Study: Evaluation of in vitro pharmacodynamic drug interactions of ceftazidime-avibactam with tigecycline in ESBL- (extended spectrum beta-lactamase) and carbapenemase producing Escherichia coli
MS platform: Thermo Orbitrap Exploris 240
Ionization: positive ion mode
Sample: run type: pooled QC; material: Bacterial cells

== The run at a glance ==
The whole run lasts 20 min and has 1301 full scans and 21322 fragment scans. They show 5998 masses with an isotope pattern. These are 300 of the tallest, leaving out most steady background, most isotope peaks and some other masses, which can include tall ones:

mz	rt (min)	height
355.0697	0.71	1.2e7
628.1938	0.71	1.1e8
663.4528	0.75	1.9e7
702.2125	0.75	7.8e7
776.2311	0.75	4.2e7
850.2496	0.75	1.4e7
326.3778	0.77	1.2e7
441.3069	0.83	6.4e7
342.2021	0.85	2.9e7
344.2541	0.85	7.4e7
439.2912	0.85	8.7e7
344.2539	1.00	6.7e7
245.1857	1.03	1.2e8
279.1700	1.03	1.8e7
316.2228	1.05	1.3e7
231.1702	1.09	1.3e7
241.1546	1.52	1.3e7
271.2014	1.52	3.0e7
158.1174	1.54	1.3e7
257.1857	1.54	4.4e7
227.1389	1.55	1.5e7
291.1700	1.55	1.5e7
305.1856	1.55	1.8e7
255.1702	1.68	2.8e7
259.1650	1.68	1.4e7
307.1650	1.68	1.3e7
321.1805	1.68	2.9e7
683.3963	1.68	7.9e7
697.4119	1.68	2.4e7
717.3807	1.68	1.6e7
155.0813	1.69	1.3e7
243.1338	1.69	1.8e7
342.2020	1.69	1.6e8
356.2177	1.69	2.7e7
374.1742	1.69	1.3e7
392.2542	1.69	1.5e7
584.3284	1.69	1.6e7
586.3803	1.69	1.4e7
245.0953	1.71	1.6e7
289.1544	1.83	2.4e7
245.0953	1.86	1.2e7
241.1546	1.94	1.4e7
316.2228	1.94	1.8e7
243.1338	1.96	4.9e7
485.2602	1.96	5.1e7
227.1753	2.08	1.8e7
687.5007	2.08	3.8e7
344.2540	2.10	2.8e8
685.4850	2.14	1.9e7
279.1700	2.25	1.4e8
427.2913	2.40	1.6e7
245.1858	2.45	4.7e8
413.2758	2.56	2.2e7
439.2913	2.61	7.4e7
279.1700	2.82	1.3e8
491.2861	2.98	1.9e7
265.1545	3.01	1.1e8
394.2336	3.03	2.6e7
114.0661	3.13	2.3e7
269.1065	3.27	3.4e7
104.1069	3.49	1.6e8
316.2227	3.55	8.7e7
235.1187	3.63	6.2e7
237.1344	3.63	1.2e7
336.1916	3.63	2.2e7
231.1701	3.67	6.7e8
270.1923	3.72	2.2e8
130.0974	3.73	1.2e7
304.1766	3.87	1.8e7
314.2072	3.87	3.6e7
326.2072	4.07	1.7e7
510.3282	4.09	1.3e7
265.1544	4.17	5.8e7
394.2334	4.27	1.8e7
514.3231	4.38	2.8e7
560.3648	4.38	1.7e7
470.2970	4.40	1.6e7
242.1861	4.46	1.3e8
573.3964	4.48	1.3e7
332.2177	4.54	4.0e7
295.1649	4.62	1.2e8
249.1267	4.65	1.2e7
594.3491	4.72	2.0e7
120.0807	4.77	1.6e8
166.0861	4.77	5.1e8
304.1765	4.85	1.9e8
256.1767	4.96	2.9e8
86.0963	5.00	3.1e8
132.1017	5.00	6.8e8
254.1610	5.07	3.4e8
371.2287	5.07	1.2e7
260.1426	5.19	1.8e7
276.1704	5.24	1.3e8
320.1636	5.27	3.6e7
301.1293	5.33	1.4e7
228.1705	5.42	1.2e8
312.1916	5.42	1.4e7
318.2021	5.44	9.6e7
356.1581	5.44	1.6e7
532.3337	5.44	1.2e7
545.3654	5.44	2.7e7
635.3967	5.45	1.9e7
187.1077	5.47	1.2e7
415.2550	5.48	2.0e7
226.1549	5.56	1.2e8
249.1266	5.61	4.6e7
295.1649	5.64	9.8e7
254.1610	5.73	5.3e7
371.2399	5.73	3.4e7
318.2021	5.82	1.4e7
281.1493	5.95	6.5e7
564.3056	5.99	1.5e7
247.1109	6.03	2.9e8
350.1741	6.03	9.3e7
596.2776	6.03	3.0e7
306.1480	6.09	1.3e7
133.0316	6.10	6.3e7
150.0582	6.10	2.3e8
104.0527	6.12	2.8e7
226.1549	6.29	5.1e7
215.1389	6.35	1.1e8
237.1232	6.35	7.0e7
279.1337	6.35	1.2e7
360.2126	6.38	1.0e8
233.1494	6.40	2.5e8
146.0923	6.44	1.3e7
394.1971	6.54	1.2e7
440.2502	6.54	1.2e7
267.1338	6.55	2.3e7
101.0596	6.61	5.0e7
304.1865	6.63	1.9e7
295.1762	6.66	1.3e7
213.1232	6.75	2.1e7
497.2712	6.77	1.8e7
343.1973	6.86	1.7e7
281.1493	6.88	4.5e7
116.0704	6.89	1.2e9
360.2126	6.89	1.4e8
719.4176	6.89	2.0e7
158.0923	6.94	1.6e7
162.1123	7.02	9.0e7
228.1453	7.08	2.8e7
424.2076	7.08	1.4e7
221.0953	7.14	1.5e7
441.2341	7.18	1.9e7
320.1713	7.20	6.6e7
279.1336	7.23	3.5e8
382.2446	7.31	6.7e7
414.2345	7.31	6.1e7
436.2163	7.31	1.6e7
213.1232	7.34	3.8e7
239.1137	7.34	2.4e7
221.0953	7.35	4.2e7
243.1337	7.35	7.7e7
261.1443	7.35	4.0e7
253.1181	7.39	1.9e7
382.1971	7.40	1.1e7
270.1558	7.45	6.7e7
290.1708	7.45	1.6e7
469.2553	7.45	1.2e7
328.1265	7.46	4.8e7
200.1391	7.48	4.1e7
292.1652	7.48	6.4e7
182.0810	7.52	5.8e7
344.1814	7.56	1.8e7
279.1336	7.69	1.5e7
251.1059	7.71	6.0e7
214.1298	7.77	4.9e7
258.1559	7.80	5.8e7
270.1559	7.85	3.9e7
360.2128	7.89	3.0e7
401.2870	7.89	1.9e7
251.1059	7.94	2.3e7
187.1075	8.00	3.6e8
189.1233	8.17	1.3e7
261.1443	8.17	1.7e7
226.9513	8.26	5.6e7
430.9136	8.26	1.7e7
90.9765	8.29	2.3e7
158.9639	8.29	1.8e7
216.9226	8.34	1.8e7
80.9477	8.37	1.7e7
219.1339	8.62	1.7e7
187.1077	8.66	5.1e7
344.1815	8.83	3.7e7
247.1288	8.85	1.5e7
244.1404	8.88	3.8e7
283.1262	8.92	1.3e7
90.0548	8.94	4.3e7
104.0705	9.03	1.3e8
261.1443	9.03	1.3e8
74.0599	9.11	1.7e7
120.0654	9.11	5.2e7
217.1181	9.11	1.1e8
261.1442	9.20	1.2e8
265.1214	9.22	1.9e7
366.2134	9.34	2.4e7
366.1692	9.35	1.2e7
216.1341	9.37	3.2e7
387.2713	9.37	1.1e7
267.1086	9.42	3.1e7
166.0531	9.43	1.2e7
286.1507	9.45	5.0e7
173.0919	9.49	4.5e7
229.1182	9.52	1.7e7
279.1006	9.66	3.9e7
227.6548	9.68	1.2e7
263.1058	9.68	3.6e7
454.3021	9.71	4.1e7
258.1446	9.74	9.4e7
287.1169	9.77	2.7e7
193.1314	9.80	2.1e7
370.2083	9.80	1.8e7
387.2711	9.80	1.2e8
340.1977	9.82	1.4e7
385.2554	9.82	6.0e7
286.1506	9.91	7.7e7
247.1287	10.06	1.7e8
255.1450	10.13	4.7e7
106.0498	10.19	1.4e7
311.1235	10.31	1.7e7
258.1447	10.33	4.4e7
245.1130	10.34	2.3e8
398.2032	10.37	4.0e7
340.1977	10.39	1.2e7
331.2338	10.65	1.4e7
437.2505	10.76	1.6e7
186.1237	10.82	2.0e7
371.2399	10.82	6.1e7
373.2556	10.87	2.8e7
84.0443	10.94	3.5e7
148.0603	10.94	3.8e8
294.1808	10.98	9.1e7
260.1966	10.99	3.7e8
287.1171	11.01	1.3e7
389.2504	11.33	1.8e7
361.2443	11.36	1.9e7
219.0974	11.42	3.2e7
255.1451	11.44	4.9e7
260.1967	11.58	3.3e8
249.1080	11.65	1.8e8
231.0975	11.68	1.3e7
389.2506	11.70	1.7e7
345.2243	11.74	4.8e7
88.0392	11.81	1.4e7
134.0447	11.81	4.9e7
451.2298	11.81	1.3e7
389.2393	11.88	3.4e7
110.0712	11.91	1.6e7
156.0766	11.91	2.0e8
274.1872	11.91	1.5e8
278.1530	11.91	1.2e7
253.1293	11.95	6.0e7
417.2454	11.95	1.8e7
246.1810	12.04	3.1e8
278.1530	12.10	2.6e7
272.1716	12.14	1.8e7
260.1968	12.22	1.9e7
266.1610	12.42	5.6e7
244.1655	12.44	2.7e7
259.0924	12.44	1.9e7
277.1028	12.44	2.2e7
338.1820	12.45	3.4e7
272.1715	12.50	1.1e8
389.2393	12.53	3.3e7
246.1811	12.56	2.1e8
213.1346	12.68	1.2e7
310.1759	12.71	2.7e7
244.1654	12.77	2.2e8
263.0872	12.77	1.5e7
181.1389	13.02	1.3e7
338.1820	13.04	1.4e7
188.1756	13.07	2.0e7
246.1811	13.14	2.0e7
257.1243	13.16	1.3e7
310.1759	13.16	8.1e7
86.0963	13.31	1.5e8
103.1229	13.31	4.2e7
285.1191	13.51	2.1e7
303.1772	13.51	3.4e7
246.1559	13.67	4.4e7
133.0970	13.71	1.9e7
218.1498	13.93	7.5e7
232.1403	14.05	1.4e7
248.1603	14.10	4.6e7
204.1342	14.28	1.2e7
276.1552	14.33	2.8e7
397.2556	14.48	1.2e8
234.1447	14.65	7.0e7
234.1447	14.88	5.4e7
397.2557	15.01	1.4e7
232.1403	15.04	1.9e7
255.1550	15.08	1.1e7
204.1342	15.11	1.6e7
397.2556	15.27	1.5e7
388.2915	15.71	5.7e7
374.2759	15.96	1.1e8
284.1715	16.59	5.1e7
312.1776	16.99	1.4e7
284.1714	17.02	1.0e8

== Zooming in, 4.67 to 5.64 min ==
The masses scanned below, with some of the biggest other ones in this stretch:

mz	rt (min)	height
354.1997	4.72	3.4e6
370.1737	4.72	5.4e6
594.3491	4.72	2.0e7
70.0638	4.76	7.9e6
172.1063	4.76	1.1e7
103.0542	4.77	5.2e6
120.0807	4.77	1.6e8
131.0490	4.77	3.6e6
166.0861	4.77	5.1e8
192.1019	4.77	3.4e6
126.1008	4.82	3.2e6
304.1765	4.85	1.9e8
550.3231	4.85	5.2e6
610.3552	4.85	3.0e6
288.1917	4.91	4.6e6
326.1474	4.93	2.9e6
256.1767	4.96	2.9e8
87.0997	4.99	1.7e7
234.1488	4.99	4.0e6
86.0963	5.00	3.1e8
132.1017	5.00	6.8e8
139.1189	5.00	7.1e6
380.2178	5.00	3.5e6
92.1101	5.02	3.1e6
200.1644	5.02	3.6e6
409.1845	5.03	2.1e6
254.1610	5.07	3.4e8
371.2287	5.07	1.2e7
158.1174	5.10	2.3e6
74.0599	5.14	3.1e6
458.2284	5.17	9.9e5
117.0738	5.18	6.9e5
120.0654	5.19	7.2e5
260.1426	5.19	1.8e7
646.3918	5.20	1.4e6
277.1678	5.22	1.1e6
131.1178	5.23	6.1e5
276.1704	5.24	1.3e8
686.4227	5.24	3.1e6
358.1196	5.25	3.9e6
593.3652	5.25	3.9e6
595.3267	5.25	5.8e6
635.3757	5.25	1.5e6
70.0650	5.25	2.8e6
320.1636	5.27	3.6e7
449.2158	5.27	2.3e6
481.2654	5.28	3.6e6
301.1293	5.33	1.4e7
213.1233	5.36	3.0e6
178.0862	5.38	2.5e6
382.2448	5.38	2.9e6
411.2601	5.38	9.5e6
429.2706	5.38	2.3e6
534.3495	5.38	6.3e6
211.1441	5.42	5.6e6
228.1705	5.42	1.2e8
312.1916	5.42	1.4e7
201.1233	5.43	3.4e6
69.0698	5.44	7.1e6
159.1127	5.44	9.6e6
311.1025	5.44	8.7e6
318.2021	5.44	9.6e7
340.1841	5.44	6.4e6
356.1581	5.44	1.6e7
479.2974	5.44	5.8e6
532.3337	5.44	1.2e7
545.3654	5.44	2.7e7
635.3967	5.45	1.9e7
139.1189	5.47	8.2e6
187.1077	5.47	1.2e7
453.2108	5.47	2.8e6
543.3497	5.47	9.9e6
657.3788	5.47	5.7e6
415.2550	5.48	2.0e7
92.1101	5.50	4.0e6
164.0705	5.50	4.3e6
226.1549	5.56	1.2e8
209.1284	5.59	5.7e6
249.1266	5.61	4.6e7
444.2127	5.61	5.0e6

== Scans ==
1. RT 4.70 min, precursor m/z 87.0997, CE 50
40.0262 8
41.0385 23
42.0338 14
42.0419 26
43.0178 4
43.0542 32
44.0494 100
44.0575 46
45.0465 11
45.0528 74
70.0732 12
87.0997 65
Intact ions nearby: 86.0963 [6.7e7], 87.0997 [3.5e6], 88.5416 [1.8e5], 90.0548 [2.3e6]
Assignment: Ion formula C5H12N+; adduct and structure open. What was isolated is the M+1 isotope of that ion.

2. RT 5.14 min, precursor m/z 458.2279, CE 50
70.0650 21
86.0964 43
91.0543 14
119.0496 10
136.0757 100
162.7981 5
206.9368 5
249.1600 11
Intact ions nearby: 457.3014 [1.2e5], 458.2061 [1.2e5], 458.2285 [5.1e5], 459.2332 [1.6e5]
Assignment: Likely formula C24H31N3O6 ([M+H]+, ion C24H32N3O6+).
Structure candidates for C24H31N3O6 [M+H]+, most likely first: Tyr-Tyr-Leu, CC(C)CC(NC(=O)C(Cc1ccc(O)cc1)NC(=O)C(N)Cc1ccc(O)cc1)C(=O)O 6%; Tyr-Leu-Tyr, CC(C)CC(NC(=O)C(N)Cc1ccc(O)cc1)C(=O)NC(Cc1ccc(O)cc1)C(=O)O 4%; Tyr-Tyr-Ile, CCC(C)C(NC(=O)C(Cc1ccc(O)cc1)NC(=O)C(N)Cc1ccc(O)cc1)C(=O)O 3%; something else 87%
Peak assignments: 249.1600 C14H21N2O2+; 136.0757 C8H10NO+; 119.0496 C8H7O+; 91.0543 C7H7+; 86.0964 C5H12N+; 70.0650 C4H8N+

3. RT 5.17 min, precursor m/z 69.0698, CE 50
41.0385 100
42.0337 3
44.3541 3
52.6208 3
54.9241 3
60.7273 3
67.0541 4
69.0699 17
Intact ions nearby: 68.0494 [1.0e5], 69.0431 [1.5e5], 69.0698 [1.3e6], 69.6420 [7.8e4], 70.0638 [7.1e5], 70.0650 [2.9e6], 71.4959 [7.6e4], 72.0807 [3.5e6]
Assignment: Ion formula C5H9+; adduct and structure open.
Structure candidates for C5H10O [M+H-H2O]+, most likely first: 2-methyl-3-buten-2-ol, C=CC(C)(C)O 16%; 1-methylcyclobutan-1-ol, CC1(O)CCC1 3%; something else 81%
Peak assignments: 69.0699 C5H9+ precursor; 41.0385 C3H5+ loss of C2H4

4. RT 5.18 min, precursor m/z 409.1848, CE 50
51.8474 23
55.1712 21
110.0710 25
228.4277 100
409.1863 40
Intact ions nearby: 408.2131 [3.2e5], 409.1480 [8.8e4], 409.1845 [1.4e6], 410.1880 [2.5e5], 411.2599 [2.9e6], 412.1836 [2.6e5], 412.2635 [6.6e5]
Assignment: Ion formula C17H30KN4O5+; adduct and structure open. This ion alone may not settle the call. Much of the strong signal is not assigned to this ion.

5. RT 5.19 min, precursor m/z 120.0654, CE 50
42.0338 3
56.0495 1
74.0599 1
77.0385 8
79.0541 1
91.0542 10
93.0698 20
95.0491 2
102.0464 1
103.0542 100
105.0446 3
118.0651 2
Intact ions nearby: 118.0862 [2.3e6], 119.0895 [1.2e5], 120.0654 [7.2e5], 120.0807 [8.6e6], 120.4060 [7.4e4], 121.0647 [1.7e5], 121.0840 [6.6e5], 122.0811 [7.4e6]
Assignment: Ion formula C4H10NO3+; adduct and structure open. The spectrum may be mixed.

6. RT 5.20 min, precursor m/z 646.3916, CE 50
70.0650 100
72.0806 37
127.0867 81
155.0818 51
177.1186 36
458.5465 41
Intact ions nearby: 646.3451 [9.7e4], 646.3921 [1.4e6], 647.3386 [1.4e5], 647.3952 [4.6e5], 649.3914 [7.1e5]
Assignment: Likely formula C32H51N7O7 ([M+H]+, ion C32H52N7O7+).
Peak assignments: 155.0818 C7H11N2O2+; 127.0867 C6H11N2O+; 72.0806 C4H10N+; 70.0650 C4H8N+

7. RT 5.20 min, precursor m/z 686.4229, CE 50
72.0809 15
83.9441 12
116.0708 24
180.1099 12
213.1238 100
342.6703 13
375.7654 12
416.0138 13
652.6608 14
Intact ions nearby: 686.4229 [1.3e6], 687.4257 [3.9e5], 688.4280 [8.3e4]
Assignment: Fragments with one fitting formula: 116.0708 C5H10NO2+, 72.0809 C4H10N+. No formula scored well. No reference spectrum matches.

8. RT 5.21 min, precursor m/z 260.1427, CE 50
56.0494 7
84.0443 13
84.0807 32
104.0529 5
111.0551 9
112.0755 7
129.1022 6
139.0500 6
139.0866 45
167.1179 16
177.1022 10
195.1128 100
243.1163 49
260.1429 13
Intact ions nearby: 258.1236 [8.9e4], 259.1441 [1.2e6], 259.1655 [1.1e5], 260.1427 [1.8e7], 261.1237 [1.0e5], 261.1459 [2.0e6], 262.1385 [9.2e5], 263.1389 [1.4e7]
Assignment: Likely formula C11H21N3O2S ([M+H]+, ion C11H22N3O2S+).
Peak assignments: 260.1429 C11H22N3O2S+ precursor; 243.1163 C11H19N2O2S+ loss of NH3; 195.1128 C10H15N2O2+; 177.1022 C10H13N2O+; 167.1179 C9H15N2O+ loss of C2H7NOS; 139.0866 C7H11N2O+; 139.0500 C6H7N2O2+; 129.1022 C6H13N2O+; 112.0755 C6H10NO+; 111.0551 C5H7N2O+; 104.0529 C4H10NS+; 84.0807 C5H10N+; 84.0443 C4H6NO+; 56.0494 C3H6N+

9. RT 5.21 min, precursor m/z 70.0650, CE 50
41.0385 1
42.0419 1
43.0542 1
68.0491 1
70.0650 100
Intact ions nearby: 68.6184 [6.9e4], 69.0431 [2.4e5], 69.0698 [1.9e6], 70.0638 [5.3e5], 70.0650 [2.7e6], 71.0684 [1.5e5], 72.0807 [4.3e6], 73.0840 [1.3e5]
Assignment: Ion formula C4H8N+; adduct and structure open.
Peak assignments: 70.0650 C4H8N+ precursor; 43.0542 C3H7+ loss of HCN; 41.0385 C3H5+ loss of CH3N

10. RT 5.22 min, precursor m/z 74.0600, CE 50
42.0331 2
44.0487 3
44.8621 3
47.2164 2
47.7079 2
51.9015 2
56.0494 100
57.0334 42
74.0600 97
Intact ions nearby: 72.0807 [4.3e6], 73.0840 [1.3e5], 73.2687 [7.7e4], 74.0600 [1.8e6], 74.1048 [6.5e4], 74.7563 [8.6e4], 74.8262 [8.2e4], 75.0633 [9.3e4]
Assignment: Likely formula C3H7NO ([M+H]+, ion C3H8NO+).
Structure candidates for C3H7NO [M+H]+, most likely first: Aminoacetone, CC(=O)CN 12%; Propanamide, CCC(N)=O 4%; something else 84%
Peak assignments: 74.0600 C3H8NO+ precursor; 57.0334 C3H5O+ loss of NH3; 56.0494 C3H6N+ loss of H2O

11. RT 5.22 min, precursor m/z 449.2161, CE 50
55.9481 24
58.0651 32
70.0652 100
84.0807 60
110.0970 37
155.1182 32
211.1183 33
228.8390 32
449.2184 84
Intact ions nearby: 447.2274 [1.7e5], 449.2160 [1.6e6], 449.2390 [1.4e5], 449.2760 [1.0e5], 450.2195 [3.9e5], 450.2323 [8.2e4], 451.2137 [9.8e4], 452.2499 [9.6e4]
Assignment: [M+K]+ of C20H34N4O5; a weak lead is CC(C)C(N)C(=O)NC(C(=O)N1CCCC1C(=O)N1CCCC1C(=O)O)C(C)C or something close to it. This ion alone may not settle the call.
Peak assignments: 449.2184 C20H34KN4O5+ precursor; 211.1183 C9H15N4O2+; 155.1182 C8H15N2O+; 110.0970 C7H12N+; 84.0807 C5H10N+; 70.0652 C4H8N+; 58.0651 C3H8N+

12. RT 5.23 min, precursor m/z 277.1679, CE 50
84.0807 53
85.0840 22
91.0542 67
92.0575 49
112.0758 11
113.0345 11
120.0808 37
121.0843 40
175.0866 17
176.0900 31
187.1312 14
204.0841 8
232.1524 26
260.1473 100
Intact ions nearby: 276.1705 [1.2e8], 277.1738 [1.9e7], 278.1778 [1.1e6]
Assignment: Fragments with one fitting formula: 120.0808 C8H10N+, 112.0758 C6H10NO+, 91.0542 C7H7+, 84.0807 C5H10N+. Possible markers: 120.0808 (phenylalanine immonium), 91.0542 (benzyl or tropylium), 84.0807 (lysine or pipecolate immonium). No formula scored well. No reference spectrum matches. The spectrum may be mixed.

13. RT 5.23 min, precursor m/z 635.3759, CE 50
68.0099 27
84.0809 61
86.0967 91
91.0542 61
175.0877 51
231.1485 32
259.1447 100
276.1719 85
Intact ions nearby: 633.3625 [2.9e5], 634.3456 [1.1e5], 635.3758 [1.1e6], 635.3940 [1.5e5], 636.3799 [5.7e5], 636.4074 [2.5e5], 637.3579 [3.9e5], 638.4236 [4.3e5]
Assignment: Ion formula probably C31H51N6O8+.
Peak assignments: 276.1719 C17H24O3+•; 259.1447 C15H19N2O2+; 231.1485 C14H19N2O+; 91.0542 C7H7+; 86.0967 C5H12N+; 84.0809 C5H10N+

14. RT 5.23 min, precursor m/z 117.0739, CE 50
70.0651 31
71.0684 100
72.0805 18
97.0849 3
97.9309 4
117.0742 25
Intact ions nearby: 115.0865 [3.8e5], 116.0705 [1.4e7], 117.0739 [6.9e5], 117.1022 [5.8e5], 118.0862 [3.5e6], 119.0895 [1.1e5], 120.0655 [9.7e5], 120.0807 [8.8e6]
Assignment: Ion formula C5H10NO2+; adduct and structure open. What was isolated is the M+1 isotope of that ion.

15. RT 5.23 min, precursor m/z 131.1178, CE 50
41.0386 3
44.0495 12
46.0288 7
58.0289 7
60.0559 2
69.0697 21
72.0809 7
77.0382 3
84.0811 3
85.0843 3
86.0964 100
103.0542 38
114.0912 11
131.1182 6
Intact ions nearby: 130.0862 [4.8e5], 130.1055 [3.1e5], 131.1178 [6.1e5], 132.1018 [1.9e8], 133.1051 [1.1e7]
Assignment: Precursor loses NH3 to 114.0912, CH3NO to 86.0964. Fragments with one fitting formula: 114.0912 C6H12NO+, 86.0964 C5H12N+, 72.0809 C4H10N+, 69.0697 C5H9+, 58.0289 C2H4NO+, 44.0495 C2H6N+. Possible markers: 86.0964 (leucine or isoleucine immonium). No formula scored well. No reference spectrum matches.

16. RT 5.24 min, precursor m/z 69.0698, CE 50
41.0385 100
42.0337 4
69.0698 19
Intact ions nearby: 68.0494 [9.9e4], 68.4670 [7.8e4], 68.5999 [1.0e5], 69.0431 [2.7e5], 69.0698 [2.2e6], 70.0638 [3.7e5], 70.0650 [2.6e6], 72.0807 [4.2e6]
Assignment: Ion formula probably C5H9+. Possibly formed in the source.
Peak assignments: 69.0698 C5H9+ precursor; 41.0385 C3H5+ loss of C2H4

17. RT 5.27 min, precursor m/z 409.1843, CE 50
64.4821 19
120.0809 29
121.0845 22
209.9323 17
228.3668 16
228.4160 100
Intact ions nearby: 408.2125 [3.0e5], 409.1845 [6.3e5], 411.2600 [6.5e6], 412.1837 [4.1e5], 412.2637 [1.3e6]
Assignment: Ion formula C17H30KN4O5+; adduct and structure open. This ion alone may not settle the call. Much of the strong signal is not assigned to this ion.

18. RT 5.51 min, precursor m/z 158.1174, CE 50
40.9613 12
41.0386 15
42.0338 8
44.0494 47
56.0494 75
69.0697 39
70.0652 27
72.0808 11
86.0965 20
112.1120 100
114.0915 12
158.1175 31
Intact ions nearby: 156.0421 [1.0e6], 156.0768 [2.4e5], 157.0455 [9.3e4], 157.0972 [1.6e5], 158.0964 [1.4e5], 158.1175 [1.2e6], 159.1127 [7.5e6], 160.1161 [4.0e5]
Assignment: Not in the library, but it fragments like Azepane-2-carboxylic acid (O=C(O)C1CCCCCN1) offset by +14.0157 = +CH2. (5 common, 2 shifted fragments) That gives C8H15NO2 ([M+H]+). Probably one more CH2 (methylated form or homolog); the site is not known. The formula is firmer than the structure.
Peak assignments: 158.1175 C8H16NO2+ precursor; 112.1120 C7H14N+ loss of CH2O2; 70.0652 C4H8N+ loss of C4H8O2; 69.0697 C5H9+ loss of C3H7NO2; 56.0494 C3H6N+; 44.0494 C2H6N+; 42.0338 C2H4N+; 41.0386 C3H5+

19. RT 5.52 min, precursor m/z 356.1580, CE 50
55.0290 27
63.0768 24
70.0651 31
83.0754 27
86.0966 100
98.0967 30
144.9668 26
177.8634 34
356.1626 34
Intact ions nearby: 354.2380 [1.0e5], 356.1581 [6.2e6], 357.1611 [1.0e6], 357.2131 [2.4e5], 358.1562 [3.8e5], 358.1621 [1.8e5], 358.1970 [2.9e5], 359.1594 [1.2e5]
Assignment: Likely formula C14H27N3O5 ([M+K]+, ion C14H27KN3O5+). This ion alone may not settle the call.
Peak assignments: 144.9668 C4KN3O+•; 98.0967 C6H12N+; 86.0966 C5H12N+; 70.0651 C4H8N+; 55.0290 C2H3N2+

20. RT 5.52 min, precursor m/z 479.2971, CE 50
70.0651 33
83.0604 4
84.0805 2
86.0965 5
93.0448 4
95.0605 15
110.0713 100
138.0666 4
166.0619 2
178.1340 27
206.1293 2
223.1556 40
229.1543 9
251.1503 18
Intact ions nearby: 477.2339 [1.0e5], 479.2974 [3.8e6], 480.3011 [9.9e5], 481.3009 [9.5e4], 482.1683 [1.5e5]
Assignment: Ion formula C23H39N6O5+; adduct and structure open. Class: Polypeptides.
Peak assignments: 251.1503 C12H19N4O2+; 229.1543 C11H21N2O3+; 223.1556 C11H19N4O+; 178.1340 C10H16N3+; 138.0666 C6H8N3O+; 110.0713 C5H8N3+; 95.0605 C5H7N2+; 86.0965 C5H12N+; 83.0604 C4H7N2+; 70.0651 C4H8N+

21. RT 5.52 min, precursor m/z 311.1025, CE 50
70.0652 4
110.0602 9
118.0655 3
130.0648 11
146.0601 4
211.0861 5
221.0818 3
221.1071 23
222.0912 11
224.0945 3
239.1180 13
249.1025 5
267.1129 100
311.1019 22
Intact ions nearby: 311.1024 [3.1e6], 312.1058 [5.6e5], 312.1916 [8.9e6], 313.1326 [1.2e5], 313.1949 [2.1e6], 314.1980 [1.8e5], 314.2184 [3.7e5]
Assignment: Likely formula C17H14N2O4 ([M+H]+, ion C17H15N2O4+).
Peak assignments: 311.1019 C17H15N2O4+ precursor; 267.1129 C16H15N2O2+ loss of CO2; 249.1025 C16H13N2O+ loss of CH2O3; 239.1180 C15H15N2O+ loss of C2O3; 222.0912 C15H12NO+ loss of C2H3NO3; 221.1071 C15H13N2+ loss of C2H2O4; 211.0861 C13H11N2O+; 130.0648 C9H8N+; 110.0602 C6H8NO+

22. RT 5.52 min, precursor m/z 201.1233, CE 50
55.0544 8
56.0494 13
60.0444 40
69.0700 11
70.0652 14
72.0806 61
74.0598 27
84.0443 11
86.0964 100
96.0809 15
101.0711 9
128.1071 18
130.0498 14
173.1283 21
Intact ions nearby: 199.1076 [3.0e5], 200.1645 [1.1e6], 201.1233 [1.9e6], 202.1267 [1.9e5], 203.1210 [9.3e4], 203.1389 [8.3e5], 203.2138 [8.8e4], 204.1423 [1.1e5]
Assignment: Ion formula C9H17N2O3+; adduct and structure open. Class: Carboxylic acids and derivatives.
Structure candidates, most likely first: CC(C)CC1N=C(O)C(CO)N=C1O as [M+H]+ 15%; Cyclo-(Ile-Ser), CCC(C)C1NC(=O)C(CO)NC1=O as [M+H]+ 7%; Serylleucine, CC(C)CC(NC(=O)C(N)CO)C(=O)O as [M+H-H2O]+ 5%; Ser-Ile, CCC(C)C(NC(=O)C(N)CO)C(=O)O as [M+H-H2O]+ 4%; something else 69%
Peak assignments: 173.1283 C8H17N2O2+ loss of CO; 130.0498 C5H8NO3+ loss of C4H9N; 128.1071 C7H14NO+ loss of C2H3NO2; 101.0711 C4H9N2O+; 96.0809 C6H10N+; 86.0964 C5H12N+; 84.0443 C4H6NO+; 74.0598 C3H8NO+; 72.0806 C4H10N+; 70.0652 C4H8N+; 69.0700 C5H9+; 60.0444 C2H6NO+; 56.0494 C3H6N+; 55.0544 C4H7+

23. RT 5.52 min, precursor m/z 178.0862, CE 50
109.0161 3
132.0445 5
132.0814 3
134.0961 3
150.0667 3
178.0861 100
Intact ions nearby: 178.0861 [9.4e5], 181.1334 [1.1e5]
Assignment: Likely formula C10H11NO2 ([M+H]+, ion C10H12NO2+).
Structure candidates for C10H11NO2 [M+H]+, most likely first: 2-ethoxy-2H-3,1-benzoxazine, CCOC1N=c2ccccc2=CO1 15%; O=C(O)C1NCCc2ccccc21 4%; something else 81%
Peak assignments: 178.0861 C10H12NO2+ precursor; 150.0667 C9H10O2+•; 134.0961 C9H12N+ loss of CO2; 132.0814 C9H10N+ loss of CH2O2; 132.0445 C8H6NO+ loss of C2H6O; 109.0161 C5H3NO2+•

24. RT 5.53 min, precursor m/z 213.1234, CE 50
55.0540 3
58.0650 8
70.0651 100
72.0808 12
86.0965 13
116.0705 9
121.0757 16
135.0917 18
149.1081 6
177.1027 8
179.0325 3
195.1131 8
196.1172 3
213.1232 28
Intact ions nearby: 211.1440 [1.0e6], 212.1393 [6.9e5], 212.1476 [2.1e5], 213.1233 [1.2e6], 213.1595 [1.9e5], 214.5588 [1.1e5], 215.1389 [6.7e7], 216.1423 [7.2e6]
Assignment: Ion formula C10H17N2O3+; adduct and structure open. Class: Carboxylic acids and derivatives. Possibly formed in the source.
Peak assignments: 213.1232 C10H17N2O3+ precursor; 195.1131 C10H15N2O2+ loss of H2O; 177.1027 C10H13N2O+ loss of 2 H2O; 149.1081 C9H13N2+ loss of CH2O2 + H2O; 135.0917 C8H11N2+ loss of C2H6O3; 121.0757 C7H9N2+ loss of C3H8O3; 116.0705 C5H10NO2+ loss of C5H7NO; 86.0965 C5H12N+; 72.0808 C4H10N+; 70.0651 C4H8N+; 58.0650 C3H8N+

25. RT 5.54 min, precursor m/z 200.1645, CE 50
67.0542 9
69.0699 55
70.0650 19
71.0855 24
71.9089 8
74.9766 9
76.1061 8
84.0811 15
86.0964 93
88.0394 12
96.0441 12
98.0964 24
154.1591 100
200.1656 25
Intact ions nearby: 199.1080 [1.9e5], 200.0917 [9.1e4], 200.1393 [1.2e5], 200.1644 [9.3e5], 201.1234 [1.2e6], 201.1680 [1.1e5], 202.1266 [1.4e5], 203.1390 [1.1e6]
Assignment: Likely formula C11H21NO2 ([M+H]+, ion C11H22NO2+).
Peak assignments: 200.1656 C11H22NO2+ precursor; 154.1591 C10H20N+ loss of CH2O2; 98.0964 C6H12N+; 96.0441 C5H6NO+; 88.0394 C3H6NO2+; 86.0964 C5H12N+; 84.0811 C5H10N+; 71.0855 C5H11+; 70.0650 C4H8N+; 69.0699 C5H9+; 67.0542 C5H7+

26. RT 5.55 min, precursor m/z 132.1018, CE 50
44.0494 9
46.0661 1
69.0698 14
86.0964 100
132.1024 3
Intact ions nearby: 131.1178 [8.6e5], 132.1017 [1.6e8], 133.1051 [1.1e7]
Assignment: Ion formula C6H14NO2+; adduct and structure open. Class: Carboxylic acids and derivatives. Possibly formed in the source.
Peak assignments: 132.1024 C6H14NO2+ precursor; 86.0964 C5H12N+ loss of CH2O2; 69.0698 C5H9+ loss of CH5NO2; 44.0494 C2H6N+ loss of C4H8O2

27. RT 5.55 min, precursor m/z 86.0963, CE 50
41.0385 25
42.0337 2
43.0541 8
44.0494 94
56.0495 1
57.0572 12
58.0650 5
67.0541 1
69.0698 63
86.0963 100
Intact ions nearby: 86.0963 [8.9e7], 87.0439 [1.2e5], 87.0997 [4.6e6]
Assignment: Appears at about the same time as scan 26, whose fragments include this mass, so it may be a piece formed before the scan. From this scan alone: Ion formula C5H12N+; adduct and structure open. Possibly formed in the source.
Peak assignments: 86.0963 C5H12N+ precursor; 69.0698 C5H9+ loss of NH3; 58.0650 C3H8N+ loss of C2H4; 44.0494 C2H6N+ loss of C3H6; 43.0541 C3H7+ loss of C2H5N; 41.0385 C3H5+ loss of C2H7N

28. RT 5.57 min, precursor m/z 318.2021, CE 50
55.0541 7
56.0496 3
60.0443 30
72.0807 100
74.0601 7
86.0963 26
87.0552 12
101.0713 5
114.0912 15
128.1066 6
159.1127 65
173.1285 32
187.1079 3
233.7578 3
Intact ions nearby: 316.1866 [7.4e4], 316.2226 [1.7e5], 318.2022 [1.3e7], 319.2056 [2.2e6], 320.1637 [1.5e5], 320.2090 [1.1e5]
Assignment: Elutes with scan 19, and together they fit one molecule, C14H27N3O5, as [M+K]+ there and [M+H]+ here. The ion is then C14H28N3O5+.
Structure candidates for C14H27N3O5 [M+H]+, most likely first: Ser-Val-Leu, CC(C)CC(NC(=O)C(NC(=O)C(N)CO)C(C)C)C(=O)O 12%; Ser-Leu-Val, CC(C)CC(NC(=O)C(N)CO)C(=O)NC(C(=O)O)C(C)C 6%; Ser-Val-Ile, CCC(C)C(NC(=O)C(NC(=O)C(N)CO)C(C)C)C(=O)O 4%; something else 78%
Peak assignments: 173.1285 C8H17N2O2+; 159.1127 C7H15N2O2+; 128.1066 C7H14NO+; 114.0912 C6H12NO+; 101.0713 C4H9N2O+; 87.0552 C3H7N2O+; 86.0963 C5H12N+; 74.0601 C3H8NO+; 72.0807 C4H10N+; 60.0443 C2H6NO+; 55.0541 C4H7+

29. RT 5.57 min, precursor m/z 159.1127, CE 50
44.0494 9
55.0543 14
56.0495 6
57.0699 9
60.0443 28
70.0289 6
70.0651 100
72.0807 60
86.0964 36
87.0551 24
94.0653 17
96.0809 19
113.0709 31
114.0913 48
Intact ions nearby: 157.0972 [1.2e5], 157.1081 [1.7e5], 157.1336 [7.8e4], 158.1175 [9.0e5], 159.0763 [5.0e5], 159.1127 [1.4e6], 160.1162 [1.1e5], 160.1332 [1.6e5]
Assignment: Ion formula C7H15N2O2+; adduct and structure open.
Peak assignments: 114.0913 C6H12NO+ loss of CH3NO; 113.0709 C5H9N2O+ loss of C2H6O; 96.0809 C6H10N+ loss of CH5NO2; 94.0653 C6H8N+; 87.0551 C3H7N2O+ loss of C4H8O; 86.0964 C5H12N+ loss of C2H3NO2; 72.0807 C4H10N+ loss of C3H5NO2; 70.0651 C4H8N+ loss of C3H7NO2; 70.0289 C3H4NO+ loss of C4H11NO; 60.0443 C2H6NO+ loss of C5H9NO; 57.0699 C4H9+; 56.0495 C3H6N+; 55.0543 C4H7+; 44.0494 C2H6N+

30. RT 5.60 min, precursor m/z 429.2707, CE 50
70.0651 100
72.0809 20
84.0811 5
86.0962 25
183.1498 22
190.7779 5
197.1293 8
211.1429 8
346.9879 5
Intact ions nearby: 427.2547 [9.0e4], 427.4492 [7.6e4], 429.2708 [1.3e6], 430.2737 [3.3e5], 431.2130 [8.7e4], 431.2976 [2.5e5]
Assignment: Likely formula C20H36N4O6 ([M+H]+, ion C20H37N4O6+). Class: Polypeptides.
Structure candidates for C20H36N4O6 [M+H]+, most likely first: CCC(C)C(NC(=O)C1CCCN1C(=O)C(N)C(C)C)C(=O)NC(C(=O)O)C(C)O (in silico) 8%; CC(C)CC(NC(=O)C1CCCN1C(=O)C(N)C(C)C)C(=O)NC(C(=O)O)C(C)O (in silico) 4%; something else 88%
Peak assignments: 197.1293 C10H17N2O2+; 183.1498 C10H19N2O+; 86.0962 C5H12N+; 84.0811 C5H10N+; 72.0809 C4H10N+; 70.0651 C4H8N+

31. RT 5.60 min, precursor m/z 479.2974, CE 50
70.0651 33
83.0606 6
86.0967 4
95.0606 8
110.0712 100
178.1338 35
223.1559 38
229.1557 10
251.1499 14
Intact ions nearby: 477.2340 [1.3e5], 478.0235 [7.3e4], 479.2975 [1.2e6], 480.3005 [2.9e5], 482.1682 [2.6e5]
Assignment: Ion formula C23H39N6O5+; adduct and structure open. Class: Polypeptides.
Peak assignments: 251.1499 C12H19N4O2+; 223.1559 C11H19N4O+; 178.1338 C10H16N3+; 110.0712 C5H8N3+; 95.0606 C5H7N2+; 86.0967 C5H12N+; 83.0606 C4H7N2+; 70.0651 C4H8N+

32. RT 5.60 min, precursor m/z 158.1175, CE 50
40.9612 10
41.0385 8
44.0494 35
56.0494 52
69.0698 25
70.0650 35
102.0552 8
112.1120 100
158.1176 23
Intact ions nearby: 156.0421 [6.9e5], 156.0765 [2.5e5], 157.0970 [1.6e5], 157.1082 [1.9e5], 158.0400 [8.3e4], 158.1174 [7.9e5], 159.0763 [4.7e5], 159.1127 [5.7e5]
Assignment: Likely formula C8H15NO2 ([M+H]+, ion C8H16NO2+). Class: Carboxylic acids and derivatives.
Structure candidates for C8H15NO2 [M+H]+, most likely first: 2-(ethenylamino)-4-methylpentanoic acid, C=CNC(CC(C)C)C(=O)O 15%; 2-methyl-4-(2-methylpropyl)-1,3-oxazolidin-5-one, CC(C)CC1NC(C)OC1=O 9%; 2-(pentylideneamino)propanoic acid, CCCCC=NC(C)C(=O)O 6%; C=CNC(C(=O)O)C(C)CC (in silico) 5%; something else 65%
Peak assignments: 158.1176 C8H16NO2+ precursor; 112.1120 C7H14N+ loss of CH2O2; 102.0552 C4H8NO2+ loss of C4H8; 70.0650 C4H8N+ loss of C4H8O2; 69.0698 C5H9+ loss of C3H7NO2; 56.0494 C3H6N+; 44.0494 C2H6N+; 41.0385 C3H5+

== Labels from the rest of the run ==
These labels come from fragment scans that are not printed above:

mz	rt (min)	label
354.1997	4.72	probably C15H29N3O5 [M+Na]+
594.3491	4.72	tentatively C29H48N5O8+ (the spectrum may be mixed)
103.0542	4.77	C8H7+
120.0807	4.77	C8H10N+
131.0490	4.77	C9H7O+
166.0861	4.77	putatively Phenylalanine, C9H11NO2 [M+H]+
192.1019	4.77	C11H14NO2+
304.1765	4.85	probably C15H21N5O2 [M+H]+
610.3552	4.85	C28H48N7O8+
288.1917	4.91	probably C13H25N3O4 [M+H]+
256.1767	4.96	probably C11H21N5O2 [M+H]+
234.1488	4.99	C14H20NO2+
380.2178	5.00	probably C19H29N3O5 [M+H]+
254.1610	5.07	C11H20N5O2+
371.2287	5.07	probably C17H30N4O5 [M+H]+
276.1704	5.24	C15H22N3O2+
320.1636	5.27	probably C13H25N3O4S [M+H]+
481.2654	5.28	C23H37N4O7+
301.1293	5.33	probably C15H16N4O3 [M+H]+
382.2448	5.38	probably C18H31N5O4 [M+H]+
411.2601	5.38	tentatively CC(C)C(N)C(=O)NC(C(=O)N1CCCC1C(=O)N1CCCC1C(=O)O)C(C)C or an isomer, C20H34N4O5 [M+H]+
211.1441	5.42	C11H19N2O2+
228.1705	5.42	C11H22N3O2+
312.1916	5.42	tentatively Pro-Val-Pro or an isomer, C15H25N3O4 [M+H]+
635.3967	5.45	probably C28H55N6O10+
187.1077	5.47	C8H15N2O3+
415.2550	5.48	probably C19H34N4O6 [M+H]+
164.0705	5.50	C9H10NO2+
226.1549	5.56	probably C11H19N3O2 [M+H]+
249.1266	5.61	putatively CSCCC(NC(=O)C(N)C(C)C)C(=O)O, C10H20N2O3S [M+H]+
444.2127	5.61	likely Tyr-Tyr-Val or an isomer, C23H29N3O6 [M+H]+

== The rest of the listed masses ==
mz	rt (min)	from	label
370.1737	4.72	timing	probably [M+K]+ of the molecule that gives 354.1997 (C15H29N3O5)
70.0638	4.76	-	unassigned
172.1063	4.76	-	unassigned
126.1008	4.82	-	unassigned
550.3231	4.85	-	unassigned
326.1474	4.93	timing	probably [M+K]+ of the molecule that gives 288.1917 (C13H25N3O4)
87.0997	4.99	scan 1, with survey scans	probably an isotope peak of 86.0963
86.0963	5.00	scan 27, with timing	C5H12N+, probably an in-source fragment of the molecule that gives 132.1017 (C6H14NO2+)
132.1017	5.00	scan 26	C6H14NO2+
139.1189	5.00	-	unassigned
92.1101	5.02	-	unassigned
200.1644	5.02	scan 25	probably C11H21NO2 [M+H]+
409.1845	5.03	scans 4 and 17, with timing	probably [M+K]+ of the molecule that gives 371.2287 (C17H30N4O5)
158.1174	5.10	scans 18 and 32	probably C8H15NO2 [M+H]+
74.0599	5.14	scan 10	probably C3H7NO [M+H]+
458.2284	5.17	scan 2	probably C24H31N3O6 [M+H]+
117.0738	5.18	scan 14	perhaps an isotope peak of C5H10NO2+
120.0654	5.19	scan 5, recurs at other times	probably C4H10NO3+ (the spectrum may be mixed) (perhaps background, or a peak's tail)
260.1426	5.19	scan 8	probably C11H21N3O2S [M+H]+
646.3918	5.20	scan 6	probably C32H51N7O7 [M+H]+
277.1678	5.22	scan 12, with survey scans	probably an isotope peak of 276.1704
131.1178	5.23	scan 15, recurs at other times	unassigned (perhaps background, or a peak's tail)
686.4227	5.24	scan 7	unassigned
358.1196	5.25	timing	probably [M+K]+ of the molecule that gives 320.1636 (C13H25N3O4S)
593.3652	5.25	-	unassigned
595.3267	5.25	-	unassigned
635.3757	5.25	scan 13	tentatively C31H51N6O8+
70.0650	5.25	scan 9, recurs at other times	C4H8N+ (perhaps background, or a peak's tail)
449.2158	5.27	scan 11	tentatively CC(C)C(N)C(=O)NC(C(=O)N1CCCC1C(=O)N1CCCC1C(=O)O)C(C)C or an isomer, C20H34N4O5 [M+K]+
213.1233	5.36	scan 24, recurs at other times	C10H17N2O3+ (perhaps background, or a peak's tail)
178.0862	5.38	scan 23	probably C10H11NO2 [M+H]+
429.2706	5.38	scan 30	probably C20H36N4O6 [M+H]+
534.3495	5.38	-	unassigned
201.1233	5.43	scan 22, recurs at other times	C9H17N2O3+ (perhaps background, or a peak's tail)
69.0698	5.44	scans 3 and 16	C5H9+
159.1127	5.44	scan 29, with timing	C7H15N2O2+, probably an in-source fragment of the molecule that gives 318.2021 (C14H27N3O5)
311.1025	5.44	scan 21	probably C17H14N2O4 [M+H]+
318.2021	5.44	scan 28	probably C14H27N3O5 [M+H]+
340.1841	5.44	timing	probably [M+Na]+ of the molecule that gives 318.2021 (C14H27N3O5)
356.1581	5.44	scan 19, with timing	probably [M+K]+ of the molecule that gives 318.2021 (C14H27N3O5)
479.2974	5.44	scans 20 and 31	C23H39N6O5+
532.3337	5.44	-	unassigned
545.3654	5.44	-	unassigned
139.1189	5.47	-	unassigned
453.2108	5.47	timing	probably [M+K]+ of the molecule that gives 415.2550 (C19H34N4O6)
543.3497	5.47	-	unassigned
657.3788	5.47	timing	probably [2M+Na]+ of the molecule that gives 318.2021 (C14H27N3O5)
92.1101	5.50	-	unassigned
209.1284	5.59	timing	probably [M+H-NH3]+ of the molecule that gives 226.1549 (C11H19N3O2)

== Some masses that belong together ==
- At 4.72 min, 2 masses probably come from one molecule, C15H29N3O5: 354.1997 [M+Na]+ and 370.1737 [M+K]+.
- At 4.91 min, 2 masses probably come from one molecule, C13H25N3O4: 288.1917 [M+H]+ and 326.1474 [M+K]+.
- At 5.07 min, 2 masses probably come from one molecule, C17H30N4O5: 371.2287 [M+H]+ and 409.1845 [M+K]+.
- At 5.27 min, 2 masses probably come from one molecule, C13H25N3O4S: 320.1636 [M+H]+ and 358.1196 [M+K]+.
- At 5.44 min, 5 masses probably come from one molecule, C14H27N3O5: 318.2021 [M+H]+, 340.1841 [M+Na]+, 356.1581 [M+K]+, 657.3788 [2M+Na]+ and 159.1127 fragment.
- At 5.48 min, 2 masses probably come from one molecule, C19H34N4O6: 415.2550 [M+H]+ and 453.2108 [M+K]+.
- At 5.56 min, 2 masses probably come from one molecule, C11H19N3O2: 226.1549 [M+H]+ and 209.1284 [M+H-NH3]+.